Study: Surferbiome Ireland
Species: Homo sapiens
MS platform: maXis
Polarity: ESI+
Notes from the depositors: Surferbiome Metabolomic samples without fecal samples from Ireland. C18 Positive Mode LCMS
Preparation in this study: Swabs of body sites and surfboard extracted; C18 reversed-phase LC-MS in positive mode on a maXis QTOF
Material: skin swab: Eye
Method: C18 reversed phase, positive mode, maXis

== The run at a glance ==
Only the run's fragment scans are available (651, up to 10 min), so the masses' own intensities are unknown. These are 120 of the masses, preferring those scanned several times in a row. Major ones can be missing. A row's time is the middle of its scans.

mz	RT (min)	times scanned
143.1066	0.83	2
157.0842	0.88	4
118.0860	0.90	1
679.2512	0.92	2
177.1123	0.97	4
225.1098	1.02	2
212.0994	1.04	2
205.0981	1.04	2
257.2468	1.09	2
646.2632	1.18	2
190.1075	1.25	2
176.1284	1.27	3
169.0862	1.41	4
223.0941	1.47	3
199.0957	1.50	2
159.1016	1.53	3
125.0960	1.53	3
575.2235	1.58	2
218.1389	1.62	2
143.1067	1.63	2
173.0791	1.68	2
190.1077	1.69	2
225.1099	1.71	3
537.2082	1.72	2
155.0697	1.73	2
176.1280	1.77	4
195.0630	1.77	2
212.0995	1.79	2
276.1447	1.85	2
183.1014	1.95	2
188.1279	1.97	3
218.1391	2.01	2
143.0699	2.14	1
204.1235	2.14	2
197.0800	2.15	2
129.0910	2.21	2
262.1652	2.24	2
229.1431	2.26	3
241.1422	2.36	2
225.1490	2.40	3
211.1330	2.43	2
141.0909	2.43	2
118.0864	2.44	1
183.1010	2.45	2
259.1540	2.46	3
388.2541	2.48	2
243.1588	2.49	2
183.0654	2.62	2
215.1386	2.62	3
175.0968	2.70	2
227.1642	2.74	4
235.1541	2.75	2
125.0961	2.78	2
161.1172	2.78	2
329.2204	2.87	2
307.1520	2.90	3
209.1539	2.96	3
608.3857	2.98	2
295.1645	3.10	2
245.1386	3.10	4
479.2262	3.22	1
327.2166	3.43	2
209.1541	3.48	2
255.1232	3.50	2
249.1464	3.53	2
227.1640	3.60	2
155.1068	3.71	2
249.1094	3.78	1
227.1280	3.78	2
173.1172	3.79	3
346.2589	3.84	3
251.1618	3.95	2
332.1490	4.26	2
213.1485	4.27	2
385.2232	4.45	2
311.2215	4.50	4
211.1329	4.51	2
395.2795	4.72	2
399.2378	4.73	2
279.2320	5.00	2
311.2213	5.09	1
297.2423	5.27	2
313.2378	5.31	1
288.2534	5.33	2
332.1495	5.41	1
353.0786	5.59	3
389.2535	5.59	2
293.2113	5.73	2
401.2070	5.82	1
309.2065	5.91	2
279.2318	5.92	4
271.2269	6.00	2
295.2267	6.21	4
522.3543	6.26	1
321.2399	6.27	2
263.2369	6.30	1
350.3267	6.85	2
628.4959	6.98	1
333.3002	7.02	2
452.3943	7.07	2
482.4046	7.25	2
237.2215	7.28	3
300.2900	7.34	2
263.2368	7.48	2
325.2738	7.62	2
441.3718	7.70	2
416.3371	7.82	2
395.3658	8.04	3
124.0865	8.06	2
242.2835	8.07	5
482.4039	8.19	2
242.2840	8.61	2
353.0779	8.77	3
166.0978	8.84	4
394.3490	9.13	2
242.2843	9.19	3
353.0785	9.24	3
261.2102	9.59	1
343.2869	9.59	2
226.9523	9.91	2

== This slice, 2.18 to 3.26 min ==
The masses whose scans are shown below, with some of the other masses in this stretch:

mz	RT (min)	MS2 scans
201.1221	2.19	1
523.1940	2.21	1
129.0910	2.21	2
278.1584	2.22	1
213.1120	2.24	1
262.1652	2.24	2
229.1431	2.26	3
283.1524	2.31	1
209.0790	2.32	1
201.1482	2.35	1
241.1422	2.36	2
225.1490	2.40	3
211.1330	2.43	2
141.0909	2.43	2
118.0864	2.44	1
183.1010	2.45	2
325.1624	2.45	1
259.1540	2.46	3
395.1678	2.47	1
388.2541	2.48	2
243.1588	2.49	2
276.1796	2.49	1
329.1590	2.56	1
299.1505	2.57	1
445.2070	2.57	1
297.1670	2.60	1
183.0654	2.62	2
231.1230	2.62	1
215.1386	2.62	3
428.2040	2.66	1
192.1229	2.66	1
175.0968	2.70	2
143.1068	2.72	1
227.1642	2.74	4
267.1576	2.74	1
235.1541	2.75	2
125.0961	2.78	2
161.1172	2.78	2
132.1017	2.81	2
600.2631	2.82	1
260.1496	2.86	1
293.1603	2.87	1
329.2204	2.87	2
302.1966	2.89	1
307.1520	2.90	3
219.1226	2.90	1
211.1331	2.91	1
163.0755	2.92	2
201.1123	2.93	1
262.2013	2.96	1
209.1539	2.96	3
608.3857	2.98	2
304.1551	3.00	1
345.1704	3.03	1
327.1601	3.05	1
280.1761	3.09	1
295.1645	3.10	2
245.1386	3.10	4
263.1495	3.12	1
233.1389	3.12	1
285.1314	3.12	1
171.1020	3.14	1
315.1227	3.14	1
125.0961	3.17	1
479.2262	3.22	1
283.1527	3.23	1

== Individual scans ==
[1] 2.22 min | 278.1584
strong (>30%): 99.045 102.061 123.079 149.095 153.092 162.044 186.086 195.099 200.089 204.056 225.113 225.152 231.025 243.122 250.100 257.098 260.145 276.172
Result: Best ion formula, uncertain: C12H24NO6+. This ion alone may not settle the call. Some main peaks are unassigned, so the spectrum may be mixed.

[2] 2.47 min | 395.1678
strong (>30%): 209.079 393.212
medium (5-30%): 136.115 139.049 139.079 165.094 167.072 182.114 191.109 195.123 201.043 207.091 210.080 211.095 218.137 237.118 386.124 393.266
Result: Best ion formula, uncertain: C18H28NaO8+. A better scan would help confirm this. Some main peaks are unassigned, so the spectrum may be mixed.

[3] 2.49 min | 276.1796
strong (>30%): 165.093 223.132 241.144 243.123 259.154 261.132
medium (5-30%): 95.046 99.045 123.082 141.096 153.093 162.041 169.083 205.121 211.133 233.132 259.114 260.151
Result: Best ion formula, uncertain: C13H26NO5+. A better scan would help confirm this. Some main peaks are unassigned, so the spectrum may be mixed.

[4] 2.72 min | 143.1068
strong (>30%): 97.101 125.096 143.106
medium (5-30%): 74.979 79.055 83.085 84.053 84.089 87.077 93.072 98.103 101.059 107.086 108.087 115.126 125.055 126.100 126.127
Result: C8H15O2+; most likely C8H14O2 as [M+H]+. No structure assigned. A better scan would help confirm this. Estimated probability 0.92.
Annotated peaks: 79.055: C6H7+; 83.085: C6H11+ (loss of C2H4O2); 97.101: C7H13+ (loss of CH2O2); 101.059: C5H9O2+ (loss of C3H6); 107.086: C8H11+ (loss of 2 H2O); 125.096: C8H13O+ (loss of H2O); 143.106: C8H15O2+ (precursor)
Ranked candidates for C8H14O2 [M+H]+: gamma-Octanolactone, CCCCC1CCC(=O)O1 9%; 3,6-Octanedione, CCC(=O)CCC(=O)CC 4%; 6-methylheptane-2,5-dione, CC(=O)CCC(=O)C(C)C 3%; 3-methylheptane-2,6-dione, CC(=O)CCC(C)C(C)=O 3%; 2,5-Octanedione, CCCC(=O)CCC(C)=O 3%; not listed 78%

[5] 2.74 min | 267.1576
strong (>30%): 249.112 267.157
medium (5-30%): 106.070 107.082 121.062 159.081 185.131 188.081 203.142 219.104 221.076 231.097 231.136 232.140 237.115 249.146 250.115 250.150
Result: Best ion formula, uncertain: C13H24NaO4+.

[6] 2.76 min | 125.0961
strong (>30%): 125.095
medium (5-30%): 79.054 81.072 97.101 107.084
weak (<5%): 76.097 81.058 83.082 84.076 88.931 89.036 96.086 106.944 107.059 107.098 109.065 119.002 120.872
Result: The ion is C8H13O+. May be an in-source fragment.

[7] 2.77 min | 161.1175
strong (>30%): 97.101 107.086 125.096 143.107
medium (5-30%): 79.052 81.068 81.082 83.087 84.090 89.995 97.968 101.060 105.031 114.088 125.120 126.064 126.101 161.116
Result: C8H17O3+; most likely C8H16O3 as [M+H]+. No structure assigned. A better scan would help confirm this. Estimated probability 0.86.
Annotated peaks: 97.101: C7H13+ (loss of CH2O2 + H2O); 101.060: C5H9O2+ (loss of C3H8O); 107.086: C8H11+ (loss of 3 H2O); 125.096: C8H13O+ (loss of 2 H2O); 143.107: C8H15O2+ (loss of H2O); 161.116: C8H17O3+ (precursor)
Ranked candidates for C8H16O3 [M+H]+: 3-Hydroxyoctanoic acid, CCCCCC(O)CC(=O)O 17%; 2,4-dihydroxy-6-methylheptanal, CC(C)CC(O)CC(O)C=O 7%; 2,6-dihydroxy-2-methylheptan-3-one, CC(O)CCC(=O)C(C)(C)O 4%; not listed 72%

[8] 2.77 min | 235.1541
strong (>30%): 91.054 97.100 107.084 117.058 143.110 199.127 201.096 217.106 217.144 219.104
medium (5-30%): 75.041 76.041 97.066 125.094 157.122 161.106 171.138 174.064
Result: Best ion formula, uncertain: C11H23O5+. Some main peaks are unassigned, so the spectrum may be mixed.

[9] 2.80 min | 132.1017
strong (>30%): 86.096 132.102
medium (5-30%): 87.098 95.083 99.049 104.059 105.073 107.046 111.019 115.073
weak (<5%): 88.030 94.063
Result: The ion is C6H14NO2+. A better scan would help confirm this.

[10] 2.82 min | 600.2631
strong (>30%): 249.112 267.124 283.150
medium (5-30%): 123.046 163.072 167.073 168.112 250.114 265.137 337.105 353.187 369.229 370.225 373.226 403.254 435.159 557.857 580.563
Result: The ion is C28H42NO13+. A better scan would help confirm this.

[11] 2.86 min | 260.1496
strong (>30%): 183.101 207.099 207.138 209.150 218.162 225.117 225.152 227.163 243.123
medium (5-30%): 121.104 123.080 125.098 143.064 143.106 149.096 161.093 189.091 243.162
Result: Best ion formula, uncertain: C12H22NO5+. Some main peaks are unassigned, so the spectrum may be mixed.

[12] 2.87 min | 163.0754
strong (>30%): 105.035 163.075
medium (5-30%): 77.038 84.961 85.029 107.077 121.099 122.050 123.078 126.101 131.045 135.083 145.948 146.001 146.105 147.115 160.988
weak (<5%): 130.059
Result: C10H11O2+; most likely C10H10O2 as [M+H]+. No structure assigned.

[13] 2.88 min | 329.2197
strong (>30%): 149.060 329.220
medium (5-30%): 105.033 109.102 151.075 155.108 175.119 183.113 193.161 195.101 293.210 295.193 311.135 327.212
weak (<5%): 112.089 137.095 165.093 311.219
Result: Best ion formula, uncertain: C15H29N4O4+. A better scan would help confirm this. Estimated probability 0.71.
Annotated peaks: 105.033: C7H5O+; 109.102: C8H13+; 149.060: C9H9O2+; 151.075: C9H11O2+; 175.119: C6H15N4O2+; 183.113: C9H15N2O2+; 195.101: C11H15O3+

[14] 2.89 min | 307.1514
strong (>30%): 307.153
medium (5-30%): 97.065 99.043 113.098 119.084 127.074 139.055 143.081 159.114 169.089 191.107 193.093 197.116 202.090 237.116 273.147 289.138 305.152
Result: Best ion formula, uncertain: C15H24NaO5+. A better scan would help confirm this.

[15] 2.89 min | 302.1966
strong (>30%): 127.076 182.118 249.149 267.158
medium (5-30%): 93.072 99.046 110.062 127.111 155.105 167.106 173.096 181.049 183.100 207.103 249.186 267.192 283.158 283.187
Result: Best ion formula, uncertain: C15H28NO5+.

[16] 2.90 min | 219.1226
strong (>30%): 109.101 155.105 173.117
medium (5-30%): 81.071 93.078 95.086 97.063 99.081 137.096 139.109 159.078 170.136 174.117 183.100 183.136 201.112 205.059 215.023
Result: C10H19O5+; most likely C10H18O5 as [M+H]+. No structure assigned. Estimated probability 0.79.
Annotated peaks: 81.071: C6H9+; 95.086: C7H11+; 99.081: C6H11O+; 109.101: C8H13+; 137.096: C9H13O+; 173.117: C9H17O3+ (loss of CH2O2); 201.112: C10H17O4+ (loss of H2O)

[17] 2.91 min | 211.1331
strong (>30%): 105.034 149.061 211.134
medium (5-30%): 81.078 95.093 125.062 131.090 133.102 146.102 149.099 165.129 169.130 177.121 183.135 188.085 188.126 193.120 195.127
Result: The ion is C12H19O3+.

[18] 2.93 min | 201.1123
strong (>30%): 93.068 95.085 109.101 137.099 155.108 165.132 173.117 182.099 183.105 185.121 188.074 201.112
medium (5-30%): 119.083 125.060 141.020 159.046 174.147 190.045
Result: The ion is C10H17O4+. Some main peaks are unassigned, so the spectrum may be mixed.

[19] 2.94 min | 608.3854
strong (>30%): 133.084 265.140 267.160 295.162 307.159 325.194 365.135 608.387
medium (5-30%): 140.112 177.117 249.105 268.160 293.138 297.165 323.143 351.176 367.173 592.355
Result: Best ion formula, uncertain: C26H58NO14+. This spectrum alone may not be enough to confirm it.

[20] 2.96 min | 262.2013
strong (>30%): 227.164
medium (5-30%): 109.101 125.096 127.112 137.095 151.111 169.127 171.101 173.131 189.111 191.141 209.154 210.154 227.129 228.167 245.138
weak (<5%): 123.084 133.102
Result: C13H28NO4+; most likely C13H24O4 as [M+NH4]+. No structure assigned. A better scan would help confirm this. Estimated probability 0.90.
Annotated peaks: 109.101: C8H13+; 125.096: C8H13O+; 127.112: C8H15O+; 151.111: C10H15O+; 189.111: C9H17O4+ (loss of C4H11N); 209.154: C13H21O2+ (loss of 2 H2O + NH3); 227.164: C13H23O3+ (loss of H2O + NH3)

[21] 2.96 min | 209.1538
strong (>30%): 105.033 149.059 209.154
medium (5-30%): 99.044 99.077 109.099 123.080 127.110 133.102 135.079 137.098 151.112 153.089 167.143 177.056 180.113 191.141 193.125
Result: The ion is C13H21O2+.

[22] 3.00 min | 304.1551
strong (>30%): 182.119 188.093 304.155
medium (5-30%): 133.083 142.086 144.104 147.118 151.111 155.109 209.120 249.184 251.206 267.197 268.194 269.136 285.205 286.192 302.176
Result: C17H22NO4+; most likely C17H21NO4 as [M+H]+. No structure assigned. Some main peaks are unassigned, so the spectrum may be mixed.

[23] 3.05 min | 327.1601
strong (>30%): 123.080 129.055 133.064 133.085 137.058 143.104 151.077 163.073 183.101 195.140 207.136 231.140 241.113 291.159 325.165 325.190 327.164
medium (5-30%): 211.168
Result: The ion is C20H23O4+. A better scan would help confirm this. Some main peaks are unassigned, so the spectrum may be mixed.

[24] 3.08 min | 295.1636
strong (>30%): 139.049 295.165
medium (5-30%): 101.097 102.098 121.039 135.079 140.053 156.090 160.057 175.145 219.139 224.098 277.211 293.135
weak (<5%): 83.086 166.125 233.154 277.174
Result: Best ion formula, uncertain: C15H23N2O4+. A better scan would help confirm this.

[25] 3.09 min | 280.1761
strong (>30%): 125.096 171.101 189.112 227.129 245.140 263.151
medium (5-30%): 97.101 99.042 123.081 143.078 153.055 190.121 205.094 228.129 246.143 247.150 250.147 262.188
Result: Tentatively the lipid MG 9:1;O2 (C12H22O6, [M+NH4]+). Estimated probability 0.52.
Annotated peaks: 97.101: C7H13+; 123.081: C8H11O+; 125.096: C8H13O+; 153.055: C8H9O3+; 171.101: C9H15O3+; 189.112: C9H17O4+ (loss of C3H9NO2); 227.129: C12H19O4+ (loss of 2 H2O + NH3); 263.151: C12H23O6+ (loss of NH3)

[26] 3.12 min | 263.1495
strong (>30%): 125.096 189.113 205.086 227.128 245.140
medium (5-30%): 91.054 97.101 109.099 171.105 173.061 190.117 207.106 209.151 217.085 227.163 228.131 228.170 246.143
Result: Elutes with scan 25, and together they fit one molecule, C12H22O6, as [M+NH4]+ there and [M+H]+ here. That would make the ion C12H23O6+.
Annotated peaks: 91.054: C7H7+; 97.101: C7H13+; 125.096: C8H13O+; 189.113: C9H17O4+ (loss of C3H6O2); 227.128: C12H19O4+ (loss of 2 H2O); 245.140: C12H21O5+ (loss of H2O)

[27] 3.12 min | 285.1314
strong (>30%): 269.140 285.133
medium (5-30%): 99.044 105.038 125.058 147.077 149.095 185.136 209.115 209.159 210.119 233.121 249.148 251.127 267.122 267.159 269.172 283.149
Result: Appears at about the same time as scan 25, and the two masses fit one molecule, C12H22O6, as [M+NH4]+ there and [M+Na]+ here. That would make the ion C12H22NaO6+.

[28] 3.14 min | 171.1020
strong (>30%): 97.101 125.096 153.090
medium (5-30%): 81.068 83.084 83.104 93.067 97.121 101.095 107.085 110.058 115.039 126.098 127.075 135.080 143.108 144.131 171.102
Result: The ion is C9H15O3+. A better scan would help confirm this. Estimated probability 0.96.
Annotated peaks: 97.101: C7H13+ (loss of C2H2O3); 107.085: C8H11+ (loss of CH2O2 + H2O); 115.039: C5H7O3+ (loss of C4H8); 125.096: C8H13O+ (loss of CH2O2); 127.075: C7H11O2+ (loss of C2H4O); 135.080: C9H11O+ (loss of 2 H2O); 171.102: C9H15O3+ (precursor)
Ranked candidates for C9H14O3 [M+H]+: 3-butyl-3-methyloxolane-2,5-dione, CCCCC1(C)CC(=O)OC1=O 5%; 3,3,4,4-tetramethyloxane-2,6-dione, CC1(C)CC(=O)OC(=O)C1(C)C 4%; 3-methyl-3-propyloxane-2,6-dione, CCCC1(C)CCC(=O)OC1=O 3%; not listed 88%

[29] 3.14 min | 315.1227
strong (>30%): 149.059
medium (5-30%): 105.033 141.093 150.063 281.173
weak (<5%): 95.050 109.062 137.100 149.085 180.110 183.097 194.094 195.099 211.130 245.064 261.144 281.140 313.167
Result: C18H19O5+; most likely C18H18O5 as [M+H]+. No structure assigned. A better scan would help confirm this. Estimated probability 0.75.
Annotated peaks: 105.033: C7H5O+; 149.059: C9H9O2+
Ranked candidates for C18H18O5 [M+H]+: Diethylene glycol dibenzoate, O=C(OCCOCCOC(=O)c1ccccc1)c1ccccc1 33%; not listed 67%

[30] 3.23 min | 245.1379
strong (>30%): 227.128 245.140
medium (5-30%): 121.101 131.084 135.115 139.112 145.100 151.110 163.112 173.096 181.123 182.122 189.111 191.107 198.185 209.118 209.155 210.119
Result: Comes out with scan 25, and the two masses fit one molecule, C12H22O6, as [M+NH4]+ there and [M+H-H2O]+ here. The ion is then C12H21O5+.
Annotated peaks: 121.101: C9H13+; 139.112: C9H15O+; 163.112: C11H15O+; 173.096: C12H13O+; 181.123: C11H17O2+ (loss of CH2O2 + H2O); 189.111: C9H17O4+ (loss of C3H4O); 191.107: C12H15O2+ (loss of 3 H2O); 209.118: C12H17O3+ (loss of 2 H2O); 227.128: C12H19O4+ (loss of H2O); 245.140: C12H21O5+ (precursor)

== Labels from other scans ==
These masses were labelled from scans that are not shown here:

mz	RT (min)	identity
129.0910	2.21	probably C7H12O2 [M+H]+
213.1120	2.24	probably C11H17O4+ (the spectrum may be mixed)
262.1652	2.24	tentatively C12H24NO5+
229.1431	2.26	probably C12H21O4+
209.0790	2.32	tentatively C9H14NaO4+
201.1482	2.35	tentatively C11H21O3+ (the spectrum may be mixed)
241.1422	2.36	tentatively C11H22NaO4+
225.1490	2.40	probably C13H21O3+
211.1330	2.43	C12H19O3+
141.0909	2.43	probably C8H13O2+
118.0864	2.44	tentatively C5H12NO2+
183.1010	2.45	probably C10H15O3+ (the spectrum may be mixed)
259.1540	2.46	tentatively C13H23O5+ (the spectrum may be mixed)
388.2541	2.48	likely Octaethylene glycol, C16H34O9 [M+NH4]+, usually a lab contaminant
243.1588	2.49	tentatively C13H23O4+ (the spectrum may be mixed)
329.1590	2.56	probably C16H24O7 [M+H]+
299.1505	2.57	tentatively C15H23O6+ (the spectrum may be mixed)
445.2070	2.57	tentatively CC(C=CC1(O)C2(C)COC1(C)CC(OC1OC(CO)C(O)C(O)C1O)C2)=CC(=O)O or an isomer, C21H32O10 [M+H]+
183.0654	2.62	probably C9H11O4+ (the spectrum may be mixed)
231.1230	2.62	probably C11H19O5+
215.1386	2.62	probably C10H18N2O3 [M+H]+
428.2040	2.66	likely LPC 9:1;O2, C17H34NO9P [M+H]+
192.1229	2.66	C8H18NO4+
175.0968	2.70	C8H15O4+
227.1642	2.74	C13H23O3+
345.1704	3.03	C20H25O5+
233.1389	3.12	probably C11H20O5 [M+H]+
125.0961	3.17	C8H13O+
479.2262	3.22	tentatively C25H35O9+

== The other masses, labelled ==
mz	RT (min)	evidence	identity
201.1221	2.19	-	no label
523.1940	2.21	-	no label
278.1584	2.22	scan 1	tentatively C12H24NO6+ (the spectrum may be mixed)
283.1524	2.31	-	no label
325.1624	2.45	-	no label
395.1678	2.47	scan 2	tentatively C18H28NaO8+ (the spectrum may be mixed)
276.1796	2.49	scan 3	tentatively C13H26NO5+ (the spectrum may be mixed)
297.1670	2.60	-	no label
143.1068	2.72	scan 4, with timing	probably [M+H-H2O]+ of the molecule that gives 161.1172 (C8H16O3)
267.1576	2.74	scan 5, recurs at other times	tentatively C13H24NaO4+ (perhaps background, or a peak's tail)
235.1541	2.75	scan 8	tentatively C11H23O5+ (the spectrum may be mixed)
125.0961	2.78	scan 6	probably C8H13O+
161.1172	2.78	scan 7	probably C8H16O3 [M+H]+
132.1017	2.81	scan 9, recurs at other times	probably C6H14NO2+ (perhaps background, or a peak's tail)
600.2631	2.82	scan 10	probably C28H42NO13+
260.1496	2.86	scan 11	tentatively C12H22NO5+ (the spectrum may be mixed)
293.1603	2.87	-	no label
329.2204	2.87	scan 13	tentatively C15H29N4O4+
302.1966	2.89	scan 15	tentatively C15H28NO5+
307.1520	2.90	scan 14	tentatively C15H24NaO5+
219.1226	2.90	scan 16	probably C10H18O5 [M+H]+
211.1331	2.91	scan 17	probably C12H19O3+
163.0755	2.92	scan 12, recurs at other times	probably C10H10O2 [M+H]+ (perhaps background, or a peak's tail)
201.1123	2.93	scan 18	probably C10H17O4+ (the spectrum may be mixed)
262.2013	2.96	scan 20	probably C13H24O4 [M+NH4]+
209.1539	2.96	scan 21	probably C13H21O2+
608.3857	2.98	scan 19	tentatively C26H58NO14+
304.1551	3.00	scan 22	probably C17H21NO4 [M+H]+ (the spectrum may be mixed)
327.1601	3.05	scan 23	probably C20H23O4+ (the spectrum may be mixed)
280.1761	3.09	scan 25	tentatively MG 9:1;O2, C12H22O6 [M+NH4]+
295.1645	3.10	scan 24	tentatively C15H23N2O4+
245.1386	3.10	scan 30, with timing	probably [M+H-H2O]+ of the molecule that gives 280.1761 (tentatively MG 9:1;O2)
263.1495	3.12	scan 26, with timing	probably [M+H]+ of the molecule that gives 280.1761 (tentatively MG 9:1;O2)
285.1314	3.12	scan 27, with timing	probably [M+Na]+ of the molecule that gives 280.1761 (tentatively MG 9:1;O2)
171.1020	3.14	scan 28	probably C9H15O3+
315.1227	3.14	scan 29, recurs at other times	probably C18H18O5 [M+H]+ (perhaps background, or a peak's tail)
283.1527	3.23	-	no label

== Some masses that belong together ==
- At 2.78 min, 2 masses probably come from one molecule, C8H16O3: 161.1172 [M+H]+ and 143.1068 [M+H-H2O]+.
- At 3.09 min, 4 masses probably come from one molecule, tentatively MG 9:1;O2 (C12H22O6): 280.1761 [M+NH4]+, 263.1495 [M+H]+, 285.1314 [M+Na]+ and 245.1386 [M+H-H2O]+.